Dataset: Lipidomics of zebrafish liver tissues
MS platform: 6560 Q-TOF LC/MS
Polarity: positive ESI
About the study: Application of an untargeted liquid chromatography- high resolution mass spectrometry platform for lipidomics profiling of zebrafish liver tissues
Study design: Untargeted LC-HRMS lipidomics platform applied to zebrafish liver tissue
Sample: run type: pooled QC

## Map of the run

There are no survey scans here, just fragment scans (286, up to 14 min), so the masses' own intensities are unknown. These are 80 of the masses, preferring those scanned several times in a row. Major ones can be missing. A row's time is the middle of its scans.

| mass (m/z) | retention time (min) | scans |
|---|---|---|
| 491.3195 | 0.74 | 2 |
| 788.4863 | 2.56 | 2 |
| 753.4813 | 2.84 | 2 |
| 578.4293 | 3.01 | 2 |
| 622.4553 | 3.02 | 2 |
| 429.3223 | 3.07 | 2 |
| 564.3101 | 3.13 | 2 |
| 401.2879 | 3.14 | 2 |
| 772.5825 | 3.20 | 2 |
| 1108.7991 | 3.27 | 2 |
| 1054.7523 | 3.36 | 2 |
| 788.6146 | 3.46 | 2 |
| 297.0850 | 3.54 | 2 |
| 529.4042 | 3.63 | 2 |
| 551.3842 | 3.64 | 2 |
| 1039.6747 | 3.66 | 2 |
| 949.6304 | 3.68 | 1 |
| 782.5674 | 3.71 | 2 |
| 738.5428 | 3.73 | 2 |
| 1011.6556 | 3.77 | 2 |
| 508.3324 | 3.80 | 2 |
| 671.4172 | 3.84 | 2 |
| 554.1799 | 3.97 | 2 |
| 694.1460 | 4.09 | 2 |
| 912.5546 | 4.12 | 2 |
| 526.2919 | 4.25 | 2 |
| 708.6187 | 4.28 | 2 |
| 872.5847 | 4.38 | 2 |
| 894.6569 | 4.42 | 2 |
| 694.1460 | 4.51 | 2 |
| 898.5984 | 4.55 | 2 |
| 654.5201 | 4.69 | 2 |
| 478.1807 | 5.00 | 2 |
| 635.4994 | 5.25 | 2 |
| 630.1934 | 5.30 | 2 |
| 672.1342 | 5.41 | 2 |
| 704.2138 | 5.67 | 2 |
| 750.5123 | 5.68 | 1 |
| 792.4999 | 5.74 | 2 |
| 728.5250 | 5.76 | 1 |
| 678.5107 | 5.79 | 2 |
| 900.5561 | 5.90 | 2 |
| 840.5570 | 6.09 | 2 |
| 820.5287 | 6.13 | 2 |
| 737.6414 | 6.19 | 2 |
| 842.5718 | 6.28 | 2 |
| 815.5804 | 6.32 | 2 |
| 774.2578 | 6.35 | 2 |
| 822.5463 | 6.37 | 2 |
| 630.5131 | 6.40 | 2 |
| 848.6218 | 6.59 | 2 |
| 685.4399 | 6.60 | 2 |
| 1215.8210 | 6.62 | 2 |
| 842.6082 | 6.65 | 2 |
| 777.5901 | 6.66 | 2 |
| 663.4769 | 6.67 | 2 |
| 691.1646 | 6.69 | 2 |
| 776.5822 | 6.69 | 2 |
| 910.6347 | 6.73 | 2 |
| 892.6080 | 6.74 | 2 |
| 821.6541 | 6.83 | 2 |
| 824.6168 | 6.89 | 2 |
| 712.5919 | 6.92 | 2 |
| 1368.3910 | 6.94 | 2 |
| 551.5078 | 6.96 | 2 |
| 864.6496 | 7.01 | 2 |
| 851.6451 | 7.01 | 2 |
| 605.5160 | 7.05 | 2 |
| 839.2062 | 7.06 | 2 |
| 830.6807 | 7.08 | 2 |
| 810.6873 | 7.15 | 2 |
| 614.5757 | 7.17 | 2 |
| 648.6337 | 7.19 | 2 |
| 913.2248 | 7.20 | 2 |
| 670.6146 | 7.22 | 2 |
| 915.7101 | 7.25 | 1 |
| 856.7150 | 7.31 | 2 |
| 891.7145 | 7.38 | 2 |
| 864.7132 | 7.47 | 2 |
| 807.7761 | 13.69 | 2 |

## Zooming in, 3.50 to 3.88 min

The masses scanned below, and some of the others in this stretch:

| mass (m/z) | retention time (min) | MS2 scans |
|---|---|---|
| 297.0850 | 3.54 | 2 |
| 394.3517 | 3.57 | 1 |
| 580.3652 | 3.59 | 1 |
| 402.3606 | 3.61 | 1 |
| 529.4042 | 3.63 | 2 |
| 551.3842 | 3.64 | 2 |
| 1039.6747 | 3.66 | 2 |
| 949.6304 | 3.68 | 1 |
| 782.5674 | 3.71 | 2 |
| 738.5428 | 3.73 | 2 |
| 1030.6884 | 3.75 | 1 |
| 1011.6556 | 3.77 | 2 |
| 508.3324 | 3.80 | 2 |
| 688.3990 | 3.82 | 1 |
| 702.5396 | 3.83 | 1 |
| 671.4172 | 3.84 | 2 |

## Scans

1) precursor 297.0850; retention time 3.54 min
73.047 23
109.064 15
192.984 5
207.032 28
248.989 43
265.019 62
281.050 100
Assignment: Reads as siloxane background ion. Confidence 0.95.

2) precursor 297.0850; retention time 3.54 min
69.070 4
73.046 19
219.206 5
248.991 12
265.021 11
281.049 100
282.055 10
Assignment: Reads as siloxane background ion. Confidence 0.95.

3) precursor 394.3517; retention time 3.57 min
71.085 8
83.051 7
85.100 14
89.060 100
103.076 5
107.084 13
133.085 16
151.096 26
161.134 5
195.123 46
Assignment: Fragments with one fitting formula: 89.060 C4H9O2+, 85.100 C6H13+, 71.085 C5H11+. Possible markers: 89.060 (polyethylene glycol unit).

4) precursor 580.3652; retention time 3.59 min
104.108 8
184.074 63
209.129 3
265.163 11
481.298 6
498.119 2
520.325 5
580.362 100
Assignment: Ion formula probably C28H55NO9P+. Confidence 0.80. Likely class: Glycerophospholipids.
Peak assignments: 104.108 = C5H14NO+; 184.074 = C5H15NO4P+; 209.129 = C9H22O3P+; 265.163 = C12H25O6+; 580.362 = precursor

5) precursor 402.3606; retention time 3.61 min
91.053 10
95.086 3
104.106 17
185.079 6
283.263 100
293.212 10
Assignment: Ion formula probably C23H48NO4+. Confidence 0.74.
Chance of each structure for C23H44O4 [M+NH4]+: 12-(oxan-2-yloxy)octadecanoic acid, CCCCCCC(CCCCCCCCCCC(=O)O)OC1CCCCO1: 0.20; 2-(2-prop-2-enoxyethoxy)ethyl hexadecanoate, C=CCOCCOCCOC(=O)CCCCCCCCCCCCCCC: 0.04; other: 0.76
Peak assignments: 104.106 = C5H14NO+; 283.263 = C18H35O2+

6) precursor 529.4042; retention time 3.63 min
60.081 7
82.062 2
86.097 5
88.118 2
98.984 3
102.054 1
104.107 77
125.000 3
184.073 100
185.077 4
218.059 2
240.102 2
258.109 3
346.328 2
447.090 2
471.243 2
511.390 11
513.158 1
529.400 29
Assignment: Neutral losses: H2O to 511.390. Fragments with one fitting formula: 104.107 C5H14NO+, 86.097 C5H12N+, 60.081 C3H10N+. Possible markers: 104.107 (choline).

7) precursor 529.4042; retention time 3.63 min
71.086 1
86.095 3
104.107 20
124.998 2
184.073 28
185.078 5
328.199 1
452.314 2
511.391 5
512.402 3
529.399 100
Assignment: Neutral losses: H2O to 511.391. Fragments with one fitting formula: 104.107 C5H14NO+. Possible markers: 104.107 (choline).

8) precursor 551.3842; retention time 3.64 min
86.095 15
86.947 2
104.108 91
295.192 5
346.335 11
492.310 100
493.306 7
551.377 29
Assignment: Fragments with one fitting formula: 104.108 C5H14NO+, 86.095 C5H12N+. Possible markers: 104.108 (choline). Ranked ion formulas (unconfirmed): C27H56N2O7P+ 0.11.

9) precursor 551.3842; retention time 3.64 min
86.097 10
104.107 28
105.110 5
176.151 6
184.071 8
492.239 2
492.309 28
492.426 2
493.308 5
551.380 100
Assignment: Fragments with one fitting formula: 104.107 C5H14NO+, 86.097 C5H12N+. Possible markers: 104.107 (choline).

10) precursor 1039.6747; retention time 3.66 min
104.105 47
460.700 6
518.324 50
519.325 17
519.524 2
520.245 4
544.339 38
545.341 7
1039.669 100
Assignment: Ion formula probably C52H101N2O14P2+. Another ion of the same compound would help confirm this.

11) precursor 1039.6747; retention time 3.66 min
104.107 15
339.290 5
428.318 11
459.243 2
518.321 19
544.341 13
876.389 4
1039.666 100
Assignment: A weak lead: LPC 18:2, C26H50NO7P, [2M+H]+. Another ion of the same compound would help confirm this. Confidence 0.60.
Peak assignments: 104.107 = C5H14NO+; 1039.666 = precursor

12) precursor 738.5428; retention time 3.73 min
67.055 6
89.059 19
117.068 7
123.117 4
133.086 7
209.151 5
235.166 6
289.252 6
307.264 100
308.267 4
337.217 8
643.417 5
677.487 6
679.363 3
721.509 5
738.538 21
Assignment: [M+NH4]+ of C38H72O12; a weak lead is CCCCCC=CCC=CCCCCCCCC(=O)OCCOCCOCCOCCOCCOCCOCCOCCOCCOCCO or something close to it. Confidence 0.69.
Peak assignments: 67.055 = C5H7+; 89.059 = C4H9O2+; 133.086 = C6H13O3+; 289.252 = C20H33O+; 307.264 = C20H35O2+; 337.217 = C23H29O2+; 677.487 = C36H69O11+; 721.509 = C38H73O12+; 738.538 = precursor

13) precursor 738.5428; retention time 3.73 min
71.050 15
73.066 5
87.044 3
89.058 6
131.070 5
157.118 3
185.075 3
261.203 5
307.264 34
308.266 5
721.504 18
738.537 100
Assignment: [M+NH4]+ of C38H72O12; a weak lead is CCCCCC=CCC=CCCCCCCCC(=O)OCCOCCOCCOCCOCCOCCOCCOCCOCCOCCO or something close to it. A better scan would help confirm this. Confidence 0.67.
Peak assignments: 71.050 = C4H7O+; 73.066 = C4H9O+; 87.044 = C4H7O2+; 131.070 = C6H11O3+; 307.264 = C20H35O2+; 721.504 = C38H73O12+; 738.537 = precursor

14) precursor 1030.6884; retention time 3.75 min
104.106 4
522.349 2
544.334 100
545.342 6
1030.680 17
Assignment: Ion formula probably C48H103N3NaO14P2+. Another ion of the same compound would help confirm this. Much of the strong signal is not assigned to this ion.

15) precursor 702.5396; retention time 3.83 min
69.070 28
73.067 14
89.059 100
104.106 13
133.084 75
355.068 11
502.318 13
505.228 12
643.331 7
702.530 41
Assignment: Ion formula probably C35H76NO12+. Confidence 0.69.
Chance of each structure for C35H72O12 [M+NH4]+: CCCCCCCCCCCCCOCCOCCOCCOCCOCCOCCOCCOCCOCCOCCOCCO: 0.46; other: 0.54
Peak assignments: 69.070 = C5H9+; 89.059 = C4H9O2+; 702.530 = precursor

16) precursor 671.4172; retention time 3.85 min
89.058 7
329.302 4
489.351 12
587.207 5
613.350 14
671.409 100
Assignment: Ion formula probably C34H64KO10+. Another ion of the same compound would help confirm this.

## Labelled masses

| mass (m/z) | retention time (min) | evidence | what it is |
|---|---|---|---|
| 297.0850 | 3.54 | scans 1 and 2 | probably a siloxane background ion |
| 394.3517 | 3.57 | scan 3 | unlabelled |
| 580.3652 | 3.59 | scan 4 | tentatively C28H55NO9P+ |
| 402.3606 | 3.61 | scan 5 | tentatively C23H48NO4+ |
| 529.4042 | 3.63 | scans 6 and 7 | unlabelled |
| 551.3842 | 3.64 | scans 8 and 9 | unlabelled |
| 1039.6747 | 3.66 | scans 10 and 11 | tentatively LPC 18:2, C26H50NO7P [2M+H]+ |
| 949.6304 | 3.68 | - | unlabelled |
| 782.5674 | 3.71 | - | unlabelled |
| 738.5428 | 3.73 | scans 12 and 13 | tentatively CCCCCC=CCC=CCCCCCCCC(=O)OCCOCCOCCOCCOCCOCCOCCOCCOCCOCCO or an isomer, C38H72O12 [M+NH4]+, usually a lab contaminant |
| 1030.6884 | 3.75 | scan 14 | tentatively C48H103N3NaO14P2+ (the spectrum may be mixed) |
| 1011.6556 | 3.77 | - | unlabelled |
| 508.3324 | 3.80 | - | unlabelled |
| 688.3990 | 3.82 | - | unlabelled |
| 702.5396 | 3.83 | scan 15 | tentatively C35H76NO12+ |
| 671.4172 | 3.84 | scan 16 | tentatively C34H64KO10+ |